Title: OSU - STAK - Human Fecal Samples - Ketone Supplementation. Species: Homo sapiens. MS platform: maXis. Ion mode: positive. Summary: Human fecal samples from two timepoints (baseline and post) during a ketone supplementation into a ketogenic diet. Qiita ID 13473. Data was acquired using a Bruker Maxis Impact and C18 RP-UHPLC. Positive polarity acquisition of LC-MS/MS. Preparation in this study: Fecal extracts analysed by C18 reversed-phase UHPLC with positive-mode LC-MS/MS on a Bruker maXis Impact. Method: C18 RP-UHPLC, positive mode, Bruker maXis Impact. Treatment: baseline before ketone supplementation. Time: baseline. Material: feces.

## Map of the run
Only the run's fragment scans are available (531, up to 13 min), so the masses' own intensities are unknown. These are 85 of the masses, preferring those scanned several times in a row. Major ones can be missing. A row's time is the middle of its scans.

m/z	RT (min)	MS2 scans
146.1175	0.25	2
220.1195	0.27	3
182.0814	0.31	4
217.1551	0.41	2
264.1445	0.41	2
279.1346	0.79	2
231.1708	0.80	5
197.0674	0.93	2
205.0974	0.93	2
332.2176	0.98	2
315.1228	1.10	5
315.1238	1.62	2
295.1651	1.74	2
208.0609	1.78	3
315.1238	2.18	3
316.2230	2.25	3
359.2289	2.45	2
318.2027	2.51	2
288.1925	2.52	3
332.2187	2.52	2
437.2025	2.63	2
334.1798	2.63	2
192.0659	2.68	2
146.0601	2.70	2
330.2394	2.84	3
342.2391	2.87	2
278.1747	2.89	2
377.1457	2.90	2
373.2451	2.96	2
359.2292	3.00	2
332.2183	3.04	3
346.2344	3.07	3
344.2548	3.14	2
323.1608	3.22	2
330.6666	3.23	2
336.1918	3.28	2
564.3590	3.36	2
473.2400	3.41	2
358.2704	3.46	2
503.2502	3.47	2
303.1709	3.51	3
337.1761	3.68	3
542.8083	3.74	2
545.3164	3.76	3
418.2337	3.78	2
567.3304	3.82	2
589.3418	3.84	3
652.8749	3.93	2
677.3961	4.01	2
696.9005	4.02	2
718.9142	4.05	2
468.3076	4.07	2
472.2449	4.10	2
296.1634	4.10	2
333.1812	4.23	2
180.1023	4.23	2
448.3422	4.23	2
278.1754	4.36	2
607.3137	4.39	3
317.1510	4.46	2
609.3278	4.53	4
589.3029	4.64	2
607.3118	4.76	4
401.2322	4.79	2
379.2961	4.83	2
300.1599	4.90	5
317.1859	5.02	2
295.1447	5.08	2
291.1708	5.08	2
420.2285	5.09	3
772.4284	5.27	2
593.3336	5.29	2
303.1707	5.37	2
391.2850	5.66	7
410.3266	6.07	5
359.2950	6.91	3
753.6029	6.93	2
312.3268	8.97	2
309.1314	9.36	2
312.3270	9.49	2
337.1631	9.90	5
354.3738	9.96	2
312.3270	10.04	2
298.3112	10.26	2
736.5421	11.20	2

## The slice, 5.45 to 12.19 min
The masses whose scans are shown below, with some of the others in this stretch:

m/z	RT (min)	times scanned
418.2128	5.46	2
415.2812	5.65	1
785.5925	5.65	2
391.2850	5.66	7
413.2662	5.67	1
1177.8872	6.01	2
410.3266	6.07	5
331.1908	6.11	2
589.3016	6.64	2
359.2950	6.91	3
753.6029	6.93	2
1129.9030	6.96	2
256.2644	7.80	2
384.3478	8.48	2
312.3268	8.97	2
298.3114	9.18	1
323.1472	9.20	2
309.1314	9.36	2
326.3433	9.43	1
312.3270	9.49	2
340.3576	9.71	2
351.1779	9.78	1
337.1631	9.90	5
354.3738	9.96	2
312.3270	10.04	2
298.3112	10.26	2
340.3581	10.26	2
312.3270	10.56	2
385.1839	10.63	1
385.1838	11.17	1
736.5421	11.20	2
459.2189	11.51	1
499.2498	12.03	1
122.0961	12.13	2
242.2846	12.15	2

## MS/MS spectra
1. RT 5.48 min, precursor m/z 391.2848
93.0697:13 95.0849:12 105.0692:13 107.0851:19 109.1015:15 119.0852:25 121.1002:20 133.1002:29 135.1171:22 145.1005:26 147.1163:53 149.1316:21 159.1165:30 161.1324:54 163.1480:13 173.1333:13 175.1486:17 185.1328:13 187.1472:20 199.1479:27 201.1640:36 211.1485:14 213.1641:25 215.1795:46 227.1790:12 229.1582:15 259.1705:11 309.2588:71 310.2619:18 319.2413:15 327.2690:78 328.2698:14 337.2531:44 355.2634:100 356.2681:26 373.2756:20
Putatively 12-Ketolithocholic acid (C24H38O4, [M+H]+): CC(CCC(=O)O)C1CCC2C3CCC4CC(O)CCC4(C)C3CC(=O)C12C. Compound class: Lipids and lipid-like molecules > Steroids and steroid derivatives.
Fragment ions:
- 95.0849 C7H11+
- 105.0692 C8H9+
- 107.0851 C8H11+
- 109.1015 C8H13+
- 119.0852 C9H11+
- 121.1002 C9H13+
- 133.1002 C10H13+
- 135.1171 C10H15+
- 145.1005 C11H13+
- 147.1163 C11H15+
- 149.1316 C11H17+
- 159.1165 C12H15+
- 161.1324 C12H17+
- 163.1480 C12H19+
- 173.1333 C13H17+
- 175.1486 C13H19+
- 185.1328 C14H17+
- 187.1472 C14H19+
- 199.1479 C15H19+
- 201.1640 C15H21+
- 211.1485 C16H19+
- 213.1641 C16H21+
- 215.1795 C16H23+
- 227.1790 C17H23+
- 229.1582 C16H21O+
- 259.1705 C17H23O2+
- 309.2588 C23H33+
- 319.2413 C24H31+
- 327.2690 C23H35O+
- 337.2531 C24H33O+
- 355.2634 C24H35O2+

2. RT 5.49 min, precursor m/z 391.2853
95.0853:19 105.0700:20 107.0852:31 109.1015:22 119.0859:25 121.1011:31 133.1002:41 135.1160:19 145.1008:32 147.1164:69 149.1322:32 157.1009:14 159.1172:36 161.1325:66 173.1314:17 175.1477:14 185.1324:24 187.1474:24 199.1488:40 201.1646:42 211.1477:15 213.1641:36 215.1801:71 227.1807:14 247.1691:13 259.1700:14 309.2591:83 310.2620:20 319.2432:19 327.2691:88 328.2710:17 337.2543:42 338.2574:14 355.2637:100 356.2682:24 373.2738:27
12-Ketolithocholic acid, C24H38O4, [M+H]+, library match (level 2). SMILES CC(CCC(=O)O)C1CCC2C3CCC4CC(O)CCC4(C)C3CC(=O)C12C. (Lipids and lipid-like molecules > Steroids and steroid derivatives).
Fragment ions:
- 95.0853 C7H11+
- 105.0700 C8H9+
- 107.0852 C8H11+
- 109.1015 C8H13+
- 119.0859 C9H11+
- 121.1011 C9H13+
- 133.1002 C10H13+
- 135.1160 C10H15+
- 145.1008 C11H13+
- 147.1164 C11H15+
- 149.1322 C11H17+
- 157.1009 C12H13+
- 159.1172 C12H15+
- 161.1325 C12H17+
- 173.1314 C13H17+
- 175.1477 C13H19+
- 185.1324 C14H17+
- 187.1474 C14H19+
- 199.1488 C15H19+
- 201.1646 C15H21+
- 211.1477 C16H19+
- 213.1641 C16H21+
- 215.1801 C16H23+
- 247.1691 C16H23O2+
- 259.1700 C17H23O2+
- 309.2591 C23H33+
- 319.2432 C24H31+
- 327.2691 C23H35O+
- 355.2637 C24H35O2+
- 373.2738 C24H37O3+

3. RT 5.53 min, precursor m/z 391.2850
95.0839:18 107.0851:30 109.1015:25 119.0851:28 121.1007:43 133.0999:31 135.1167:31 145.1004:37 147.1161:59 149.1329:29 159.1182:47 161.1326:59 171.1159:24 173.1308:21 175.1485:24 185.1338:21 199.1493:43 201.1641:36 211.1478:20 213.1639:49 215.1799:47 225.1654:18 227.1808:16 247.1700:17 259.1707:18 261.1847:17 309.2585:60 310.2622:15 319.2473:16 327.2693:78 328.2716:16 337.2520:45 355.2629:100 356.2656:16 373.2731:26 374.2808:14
Putatively 12-Ketolithocholic acid (C24H38O4, [M+H]+): CC(CCC(=O)O)C1CCC2C3CCC4CC(O)CCC4(C)C3CC(=O)C12C A positional isomer or stereoisomer could give the same spectrum. Class: Steroids and steroid derivatives.
Fragment ions:
- 107.0851 C8H11+
- 109.1015 C8H13+
- 119.0851 C9H11+
- 121.1007 C9H13+
- 135.1167 C10H15+
- 145.1004 C11H13+
- 147.1161 C11H15+
- 149.1329 C11H17+
- 161.1326 C12H17+
- 171.1159 C13H15+
- 175.1485 C13H19+
- 201.1641 C15H21+
- 211.1478 C16H19+
- 213.1639 C16H21+
- 215.1799 C16H23+
- 247.1700 C16H23O2+
- 261.1847 C17H25O2+
- 309.2585 C23H33+
- 327.2693 C23H35O+
- 337.2520 C24H33O+
- 355.2629 C24H35O2+
- 373.2731 C24H37O3+

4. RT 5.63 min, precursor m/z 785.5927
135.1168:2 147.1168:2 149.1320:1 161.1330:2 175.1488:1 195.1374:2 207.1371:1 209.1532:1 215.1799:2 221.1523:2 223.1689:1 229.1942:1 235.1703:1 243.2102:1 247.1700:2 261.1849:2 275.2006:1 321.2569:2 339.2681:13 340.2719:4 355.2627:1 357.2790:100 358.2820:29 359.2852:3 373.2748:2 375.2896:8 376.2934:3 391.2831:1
Composition C48H81O8+; not identified further. Estimated probability 1.00. Likely class: Steroids and steroid derivatives.
Fragment ions:
- 339.2681 C24H35O+
- 357.2790 C24H37O2+
- 375.2896 C24H39O3+

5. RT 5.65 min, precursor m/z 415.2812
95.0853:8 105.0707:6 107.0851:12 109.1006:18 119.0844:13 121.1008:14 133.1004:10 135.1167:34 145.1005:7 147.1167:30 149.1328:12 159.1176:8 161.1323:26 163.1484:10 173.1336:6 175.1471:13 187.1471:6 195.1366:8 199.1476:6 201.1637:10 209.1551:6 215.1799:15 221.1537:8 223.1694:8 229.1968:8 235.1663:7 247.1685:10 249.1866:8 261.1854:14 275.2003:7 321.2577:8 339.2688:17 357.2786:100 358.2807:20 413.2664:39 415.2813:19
Putatively ChenoDeoxyCholic acid (C24H40O4, [M+Na]+): CC(CCC(=O)O)C1CCC2C3C(O)CC4CC(O)CCC4(C)C3CCC12C Ambiguous: Deoxycholic acid (CC(CCC(=O)O)C1CCC2C3CCC4CC(O)CCC4(C)C3CC(O)C12C) fits too. Belongs to Steroids and steroid derivatives.
Fragment ions:
- 95.0853 C7H11+
- 105.0707 C8H9+
- 107.0851 C8H11+
- 109.1006 C8H13+
- 121.1008 C9H13+
- 133.1004 C10H13+
- 135.1167 C10H15+
- 145.1005 C11H13+
- 147.1167 C11H15+
- 149.1328 C11H17+
- 159.1176 C12H15+
- 161.1323 C12H17+
- 163.1484 C12H19+
- 175.1471 C13H19+
- 187.1471 C14H19+
- 201.1637 C15H21+
- 215.1799 C16H23+
- 221.1537 C14H21O2+
- 223.1694 C14H23O2+
- 247.1685 C16H23O2+
- 261.1854 C17H25O2+
- 275.2003 C18H27O2+
- 321.2577 C24H33+
- 357.2786 C24H37O2+
- 415.2813 precursor

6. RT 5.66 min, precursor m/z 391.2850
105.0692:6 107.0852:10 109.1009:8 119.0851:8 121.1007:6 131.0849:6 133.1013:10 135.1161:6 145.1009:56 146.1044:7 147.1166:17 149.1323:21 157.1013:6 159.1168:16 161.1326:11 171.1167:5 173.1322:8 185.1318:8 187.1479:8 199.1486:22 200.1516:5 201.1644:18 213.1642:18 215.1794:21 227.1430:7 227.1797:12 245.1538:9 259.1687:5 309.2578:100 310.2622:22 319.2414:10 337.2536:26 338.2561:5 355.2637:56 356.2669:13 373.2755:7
[M+H]+ of 12-Ketolithocholic acid (C24H38O4); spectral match. CC(CCC(=O)O)C1CCC2C3CCC4CC(O)CCC4(C)C3CC(=O)C12C. Class: Lipids and lipid-like molecules / Steroids and steroid derivatives.
Fragment ions:
- 105.0692 C8H9+
- 107.0852 C8H11+
- 109.1009 C8H13+
- 119.0851 C9H11+
- 121.1007 C9H13+
- 131.0849 C10H11+
- 133.1013 C10H13+
- 135.1161 C10H15+
- 145.1009 C11H13+
- 147.1166 C11H15+
- 149.1323 C11H17+
- 157.1013 C12H13+
- 159.1168 C12H15+
- 161.1326 C12H17+
- 171.1167 C13H15+
- 173.1322 C13H17+
- 185.1318 C14H17+
- 187.1479 C14H19+
- 199.1486 C15H19+
- 201.1644 C15H21+
- 213.1642 C16H21+
- 215.1794 C16H23+
- 227.1797 C17H23+
- 245.1538 C16H21O2+
- 259.1687 C17H23O2+
- 309.2578 C23H33+
- 319.2414 C24H31+
- 337.2536 C24H33O+
- 355.2637 C24H35O2+

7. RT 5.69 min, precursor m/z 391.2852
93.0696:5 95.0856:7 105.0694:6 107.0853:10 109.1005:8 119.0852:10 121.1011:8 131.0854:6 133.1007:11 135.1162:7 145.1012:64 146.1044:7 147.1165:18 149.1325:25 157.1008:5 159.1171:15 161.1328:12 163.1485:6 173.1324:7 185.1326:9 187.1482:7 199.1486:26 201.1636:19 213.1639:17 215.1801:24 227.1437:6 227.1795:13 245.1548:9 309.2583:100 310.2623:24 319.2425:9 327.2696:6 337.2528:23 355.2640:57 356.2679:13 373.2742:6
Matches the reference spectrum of 12-Ketolithocholic acid. Formula C24H38O4, ion [M+H]+, structure C(=O)(O)CCC(C)C1CCC2C3CCC4CC(O)CCC4(C)C3CC(=O)C12C. Regioisomers cannot be ruled out by MS2. Belongs to Steroids and steroid derivatives.
Fragment ions:
- 93.0696 C7H9+
- 95.0856 C7H11+
- 105.0694 C8H9+
- 107.0853 C8H11+
- 109.1005 C8H13+
- 119.0852 C9H11+
- 121.1011 C9H13+
- 131.0854 C10H11+
- 133.1007 C10H13+
- 135.1162 C10H15+
- 145.1012 C11H13+
- 147.1165 C11H15+
- 149.1325 C11H17+
- 157.1008 C12H13+
- 159.1171 C12H15+
- 161.1328 C12H17+
- 163.1485 C12H19+
- 173.1324 C13H17+
- 185.1326 C14H17+
- 187.1482 C14H19+
- 199.1486 C15H19+
- 201.1636 C15H21+
- 213.1639 C16H21+
- 215.1801 C16H23+
- 227.1795 C17H23+
- 309.2583 C23H33+
- 319.2425 C24H31+
- 327.2696 C23H35O+
- 337.2528 C24H33O+
- 355.2640 C24H35O2+
- 373.2742 C24H37O3+

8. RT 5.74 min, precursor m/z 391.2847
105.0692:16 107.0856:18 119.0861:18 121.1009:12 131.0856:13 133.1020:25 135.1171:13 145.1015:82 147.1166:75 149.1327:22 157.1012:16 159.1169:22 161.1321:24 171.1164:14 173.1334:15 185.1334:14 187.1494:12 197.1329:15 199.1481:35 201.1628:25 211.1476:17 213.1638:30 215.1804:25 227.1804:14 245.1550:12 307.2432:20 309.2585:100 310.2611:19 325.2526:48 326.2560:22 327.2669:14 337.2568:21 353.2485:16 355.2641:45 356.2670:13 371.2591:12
Formula C24H38O4, ion [M+H]+. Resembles 12-Ketolithocholic acid (CC(CCC(=O)O)C1CCC2C3CCC4CC(O)CCC4(C)C3CC(=O)C12C) but not peak for peak; possibly an isomer. Belongs to Steroids and steroid derivatives.
Fragment ions:
- 105.0692 C8H9+
- 107.0856 C8H11+
- 119.0861 C9H11+
- 121.1009 C9H13+
- 131.0856 C10H11+
- 133.1020 C10H13+
- 135.1171 C10H15+
- 145.1015 C11H13+
- 147.1166 C11H15+
- 149.1327 C11H17+
- 157.1012 C12H13+
- 159.1169 C12H15+
- 161.1321 C12H17+
- 171.1164 C13H15+
- 199.1481 C15H19+
- 201.1628 C15H21+
- 213.1638 C16H21+
- 215.1804 C16H23+
- 227.1804 C17H23+
- 309.2585 C23H33+
- 327.2669 C23H35O+
- 355.2641 C24H35O2+

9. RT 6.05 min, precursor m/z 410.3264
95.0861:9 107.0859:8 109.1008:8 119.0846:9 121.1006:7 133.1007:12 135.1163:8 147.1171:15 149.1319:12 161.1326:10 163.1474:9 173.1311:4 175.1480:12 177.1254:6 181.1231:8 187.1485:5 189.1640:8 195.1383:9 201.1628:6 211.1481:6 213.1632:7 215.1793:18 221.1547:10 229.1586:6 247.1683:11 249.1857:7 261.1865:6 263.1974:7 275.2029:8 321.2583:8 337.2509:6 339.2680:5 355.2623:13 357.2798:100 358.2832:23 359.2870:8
Formula C24H40O4, ion [M+NH4]+. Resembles Deoxycholic acid (CC(CCC(=O)O)C1CCC2C3CCC4CC(O)CCC4(C)C3CC(O)C12C) but not peak for peak; possibly an isomer. Ambiguous: ChenoDeoxyCholic acid (CC(CCC(=O)O)C1CCC2C3C(O)CC4CC(O)CCC4(C)C3CCC12C) fits too. (Lipids and lipid-like molecules > Steroids and steroid derivatives).
Fragment ions:
- 95.0861 C7H11+
- 107.0859 C8H11+
- 109.1008 C8H13+
- 119.0846 C9H11+
- 121.1006 C9H13+
- 133.1007 C10H13+
- 135.1163 C10H15+
- 147.1171 C11H15+
- 149.1319 C11H17+
- 161.1326 C12H17+
- 163.1474 C12H19+
- 175.1480 C13H19+
- 181.1231 C11H17O2+
- 187.1485 C14H19+
- 189.1640 C14H21+
- 195.1383 C12H19O2+
- 201.1628 C15H21+
- 215.1793 C16H23+
- 321.2583 C24H33+
- 339.2680 C24H35O+
- 357.2798 C24H37O2+

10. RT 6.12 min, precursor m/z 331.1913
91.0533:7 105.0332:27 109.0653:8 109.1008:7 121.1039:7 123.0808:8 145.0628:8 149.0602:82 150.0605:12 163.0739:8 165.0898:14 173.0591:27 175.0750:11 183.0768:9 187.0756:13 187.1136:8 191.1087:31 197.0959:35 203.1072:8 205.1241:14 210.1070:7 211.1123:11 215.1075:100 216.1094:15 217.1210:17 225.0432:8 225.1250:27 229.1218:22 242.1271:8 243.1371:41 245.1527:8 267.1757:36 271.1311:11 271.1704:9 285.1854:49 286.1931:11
Tentative: carnosol (C20H26O4, [M+H]+), CC(C)c1cc2c(c(O)c1O)C13CCCC(C)(C)C1CC2OC3=O, or a close isomer. Belongs to Lipids and lipid-like molecules / Prenol lipids.
Fragment ions:
- 149.0602 C9H9O2+
- 173.0591 C11H9O2+
- 175.0750 C11H11O2+
- 187.0756 C12H11O2+
- 197.0959 C14H13O+
- 203.1072 C13H15O2+
- 211.1123 C15H15O+
- 215.1075 C14H15O2+
- 217.1210 C14H17O2+
- 229.1218 C15H17O2+
- 243.1371 C16H19O2+
- 245.1527 C16H21O2+
- 285.1854 C19H25O2+

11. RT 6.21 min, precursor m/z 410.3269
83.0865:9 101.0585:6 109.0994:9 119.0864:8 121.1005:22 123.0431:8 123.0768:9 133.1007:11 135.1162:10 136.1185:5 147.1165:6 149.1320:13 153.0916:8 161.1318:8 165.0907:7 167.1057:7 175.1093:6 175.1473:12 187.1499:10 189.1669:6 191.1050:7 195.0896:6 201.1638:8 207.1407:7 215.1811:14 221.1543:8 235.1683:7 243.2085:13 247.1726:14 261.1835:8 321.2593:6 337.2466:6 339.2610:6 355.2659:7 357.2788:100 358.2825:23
Composition C24H44NO4+; not identified further. Estimated probability 1.00. Likely class: Steroids and steroid derivatives.
Fragment ions:
- 119.0864 C9H11+
- 121.1005 C9H13+
- 123.0431 C7H7O2+
- 133.1007 C10H13+
- 135.1162 C10H15+
- 147.1165 C11H15+
- 149.1320 C11H17+
- 153.0916 C9H13O2+
- 161.1318 C12H17+
- 165.0907 C10H13O2+
- 167.1057 C10H15O2+
- 175.1473 C13H19+
- 201.1638 C15H21+
- 221.1543 C14H21O2+
- 235.1683 C15H23O2+
- 357.2788 C24H37O2+
Chance of each structure for C24H40O4 [M+NH4]+:
- Hyodeoxycholic acid, CC(CCC(=O)O)C1CCC2C3CC(O)C4CC(O)CCC4(C)C3CCC12C (0.07)
- Isodeoxycholic acid, CC(CCC(=O)O)C1CCC2C3C(O)CC4CCCCC4(C)C3CC(O)C12C (0.04)
- Avideoxycholic acid, CC(CCC(=O)O)C1C(O)CC2C3CCC4CC(O)CCC4(C)C3CCC21C (0.04)
- Deoxycholic acid, CC(CCC(=O)O)C1CCC2C3CCC4CC(O)CCC4(C)C3CC(O)C12C (0.03)
- something else (0.82)

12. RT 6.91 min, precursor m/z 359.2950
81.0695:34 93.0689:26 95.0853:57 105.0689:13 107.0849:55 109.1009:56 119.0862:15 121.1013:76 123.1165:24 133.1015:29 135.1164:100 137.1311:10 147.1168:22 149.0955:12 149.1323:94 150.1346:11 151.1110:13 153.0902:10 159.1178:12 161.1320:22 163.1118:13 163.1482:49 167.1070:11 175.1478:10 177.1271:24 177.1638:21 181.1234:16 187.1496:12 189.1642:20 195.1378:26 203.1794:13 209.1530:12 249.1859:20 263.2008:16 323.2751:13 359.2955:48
Composition C24H39O2+; not identified further. Estimated probability 1.00. Likely class: Steroids and steroid derivatives.
Fragment ions:
- 81.0695 C6H9+
- 93.0689 C7H9+
- 95.0853 C7H11+
- 105.0689 C8H9+
- 107.0849 C8H11+
- 109.1009 C8H13+
- 119.0862 C9H11+
- 121.1013 C9H13+
- 123.1165 C9H15+
- 133.1015 C10H13+
- 135.1164 C10H15+
- 147.1168 C11H15+
- 149.0955 C10H13O+
- 149.1323 C11H17+
- 151.1110 C10H15O+
- 153.0902 C9H13O2+
- 161.1320 C12H17+
- 163.1118 C11H15O+
- 163.1482 C12H19+
- 167.1070 C10H15O2+
- 175.1478 C13H19+
- 177.1271 C12H17O+
- 177.1638 C13H21+
- 189.1642 C14H21+
- 195.1378 C12H19O2+
- 203.1794 C15H23+
- 209.1530 C13H21O2+
- 249.1859 C16H25O2+
- 263.2008 C17H27O2+
- 359.2955 precursor

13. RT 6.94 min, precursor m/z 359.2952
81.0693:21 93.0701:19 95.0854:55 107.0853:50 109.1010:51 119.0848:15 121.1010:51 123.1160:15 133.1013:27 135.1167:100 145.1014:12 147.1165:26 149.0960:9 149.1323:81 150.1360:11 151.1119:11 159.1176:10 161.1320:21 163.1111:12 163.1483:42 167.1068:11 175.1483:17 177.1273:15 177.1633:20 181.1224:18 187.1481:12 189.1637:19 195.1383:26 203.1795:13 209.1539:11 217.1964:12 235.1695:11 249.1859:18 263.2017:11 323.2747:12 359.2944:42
Composition C24H39O2+; not identified further. Estimated probability 1.00. Likely class: Steroids and steroid derivatives.
Fragment ions:
- 81.0693 C6H9+
- 93.0701 C7H9+
- 95.0854 C7H11+
- 107.0853 C8H11+
- 109.1010 C8H13+
- 119.0848 C9H11+
- 121.1010 C9H13+
- 123.1160 C9H15+
- 133.1013 C10H13+
- 135.1167 C10H15+
- 145.1014 C11H13+
- 147.1165 C11H15+
- 149.0960 C10H13O+
- 149.1323 C11H17+
- 151.1119 C10H15O+
- 159.1176 C12H15+
- 161.1320 C12H17+
- 163.1111 C11H15O+
- 163.1483 C12H19+
- 167.1068 C10H15O2+
- 175.1483 C13H19+
- 177.1273 C12H17O+
- 177.1633 C13H21+
- 181.1224 C11H17O2+
- 187.1481 C14H19+
- 189.1637 C14H21+
- 195.1383 C12H19O2+
- 203.1795 C15H23+
- 209.1539 C13H21O2+
- 235.1695 C15H23O2+
- 249.1859 C16H25O2+
- 263.2017 C17H27O2+
- 323.2747 C24H35+
- 359.2944 precursor

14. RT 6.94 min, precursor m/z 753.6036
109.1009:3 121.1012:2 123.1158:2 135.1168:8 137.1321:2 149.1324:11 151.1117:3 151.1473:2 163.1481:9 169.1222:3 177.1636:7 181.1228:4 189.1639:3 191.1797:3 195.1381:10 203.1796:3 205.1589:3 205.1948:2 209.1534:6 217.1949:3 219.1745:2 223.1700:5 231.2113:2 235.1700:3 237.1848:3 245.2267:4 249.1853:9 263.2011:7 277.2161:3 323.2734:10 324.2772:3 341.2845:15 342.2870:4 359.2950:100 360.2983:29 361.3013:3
Composition C48H81O6+; not identified further. Estimated probability 1.00. Likely class: Steroids and steroid derivatives.
Fragment ions:
- 135.1168 C10H15+
- 149.1324 C11H17+
- 163.1481 C12H19+
- 177.1636 C13H21+
- 195.1381 C12H19O2+
- 209.1534 C13H21O2+
- 223.1700 C14H23O2+
- 245.2267 C18H29+
- 249.1853 C16H25O2+
- 263.2011 C17H27O2+
- 323.2734 C24H35+
- 341.2845 C24H37O+
- 359.2950 C24H39O2+

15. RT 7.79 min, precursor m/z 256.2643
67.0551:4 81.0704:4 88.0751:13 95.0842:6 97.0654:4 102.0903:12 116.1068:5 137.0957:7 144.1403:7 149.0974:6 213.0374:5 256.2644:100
Likely formula C16H33NO ([M+H]+, ion C16H34NO+). Estimated probability 0.97. Likely class: Fatty Acyls.
Fragment ions:
- 67.0551 C5H7+
- 81.0704 C6H9+
- 88.0751 C4H10NO+
- 97.0654 C6H9O+
- 102.0903 C5H12NO+
- 116.1068 C6H14NO+
- 256.2644 precursor
Chance of each structure for C16H33NO [M+H]+:
- Palmitamide, CCCCCCCCCCCCCCCC(N)=O (0.29)
- something else (0.71)

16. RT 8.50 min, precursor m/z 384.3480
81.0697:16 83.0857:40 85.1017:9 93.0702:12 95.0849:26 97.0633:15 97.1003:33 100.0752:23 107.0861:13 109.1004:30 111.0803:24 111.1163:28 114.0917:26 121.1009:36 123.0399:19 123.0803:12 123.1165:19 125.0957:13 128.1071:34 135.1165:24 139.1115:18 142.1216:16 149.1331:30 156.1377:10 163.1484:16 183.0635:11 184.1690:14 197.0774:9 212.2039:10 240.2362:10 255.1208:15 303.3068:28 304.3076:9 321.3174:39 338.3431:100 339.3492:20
Likely formula C23H45NO3 ([M+H]+, ion C23H46NO3+). Estimated probability 0.92.
Fragment ions:
- 81.0697 C6H9+
- 83.0857 C6H11+
- 85.1017 C6H13+
- 93.0702 C7H9+
- 95.0849 C7H11+
- 97.1003 C7H13+
- 100.0752 C5H10NO+
- 107.0861 C8H11+
- 109.1004 C8H13+
- 111.0803 C7H11O+
- 111.1163 C8H15+
- 114.0917 C6H12NO+
- 121.1009 C9H13+
- 123.0803 C8H11O+
- 123.1165 C9H15+
- 125.0957 C8H13O+
- 128.1071 C7H14NO+
- 135.1165 C10H15+
- 139.1115 C9H15O+
- 142.1216 C8H16NO+
- 149.1331 C11H17+
- 156.1377 C9H18NO+
- 163.1484 C12H19+
- 184.1690 C11H22NO+
- 338.3431 C22H44NO+
Chance of each structure for C23H45NO3 [M+H]+:
- N-Stearoyl valine, CCCCCCCCCCCCCCCCCC(=O)NC(C(=O)O)C(C)C (0.07)
- 23-amino-23-oxotricosanoic acid, NC(=O)CCCCCCCCCCCCCCCCCCCCCC(=O)O (0.03)
- something else (0.90)

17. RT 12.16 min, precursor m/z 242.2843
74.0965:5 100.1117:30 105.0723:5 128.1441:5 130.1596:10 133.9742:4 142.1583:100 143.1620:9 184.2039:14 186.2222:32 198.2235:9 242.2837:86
Best structure, with high confidence: Tetrabutylammonium, CCCC[N+](CCCC)(CCCC)CCCC (C16H36N, [M]+). Estimated probability 0.96. Likely class: Organonitrogen compounds.
Fragment ions:
- 74.0965 C4H12N+
- 100.1117 C6H14N+
- 128.1441 C8H18N+
- 130.1596 C8H20N+
- 142.1583 C9H20N+
- 186.2222 C12H28N+
- 242.2837 precursor
Chance of each structure for C16H36N [M]+:
- Tetrabutylammonium, CCCC[N+](CCCC)(CCCC)CCCC (0.96)
- something else (0.04)

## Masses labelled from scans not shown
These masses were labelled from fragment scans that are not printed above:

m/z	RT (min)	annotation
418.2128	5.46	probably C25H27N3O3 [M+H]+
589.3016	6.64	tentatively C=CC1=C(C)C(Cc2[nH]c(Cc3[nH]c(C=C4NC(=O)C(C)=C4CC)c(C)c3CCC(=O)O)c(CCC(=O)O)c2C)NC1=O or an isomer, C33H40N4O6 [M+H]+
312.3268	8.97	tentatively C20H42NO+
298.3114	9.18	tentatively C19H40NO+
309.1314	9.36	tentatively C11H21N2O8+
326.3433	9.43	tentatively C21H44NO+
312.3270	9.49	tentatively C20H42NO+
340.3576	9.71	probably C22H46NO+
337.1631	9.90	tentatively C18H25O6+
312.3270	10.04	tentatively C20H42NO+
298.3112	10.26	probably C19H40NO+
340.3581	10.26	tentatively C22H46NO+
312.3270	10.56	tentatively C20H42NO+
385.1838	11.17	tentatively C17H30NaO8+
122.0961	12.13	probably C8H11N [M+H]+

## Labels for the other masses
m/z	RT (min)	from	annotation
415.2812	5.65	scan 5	putatively ChenoDeoxyCholic acid or an isomer, C24H40O4 [M+Na]+
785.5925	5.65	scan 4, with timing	probably [2M+H]+ of the molecule that gives 415.2812 (putatively ChenoDeoxyCholic acid or an isomer)
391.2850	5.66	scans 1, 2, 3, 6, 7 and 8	putatively 12-Ketolithocholic acid, C24H38O4 [M+H]+
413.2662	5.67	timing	probably [M+Na]+ of the molecule that gives 391.2850 (putatively 12-Ketolithocholic acid)
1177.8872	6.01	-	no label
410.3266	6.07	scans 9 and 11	tentatively Deoxycholic acid or an isomer, C24H40O4 [M+NH4]+
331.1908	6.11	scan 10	tentatively carnosol or an isomer, C20H26O4 [M+H]+
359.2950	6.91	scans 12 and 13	C24H39O2+
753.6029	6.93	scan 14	C48H81O6+
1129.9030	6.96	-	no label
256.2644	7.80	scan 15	probably C16H33NO [M+H]+
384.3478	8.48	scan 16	probably C23H45NO3 [M+H]+
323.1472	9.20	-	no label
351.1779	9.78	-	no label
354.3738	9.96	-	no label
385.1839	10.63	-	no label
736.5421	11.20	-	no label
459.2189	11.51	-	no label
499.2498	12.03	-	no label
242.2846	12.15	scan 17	Tetrabutylammonium, C16H36N [M]+, usually a lab contaminant

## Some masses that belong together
- At 5.65 min, 2 masses probably come from one molecule, putatively ChenoDeoxyCholic acid or an isomer (C24H40O4): 415.2812 [M+Na]+ and 785.5925 [2M+H]+.
- At 5.66 min, 2 masses probably come from one molecule, putatively 12-Ketolithocholic acid (C24H38O4): 391.2850 [M+H]+ and 413.2662 [M+Na]+.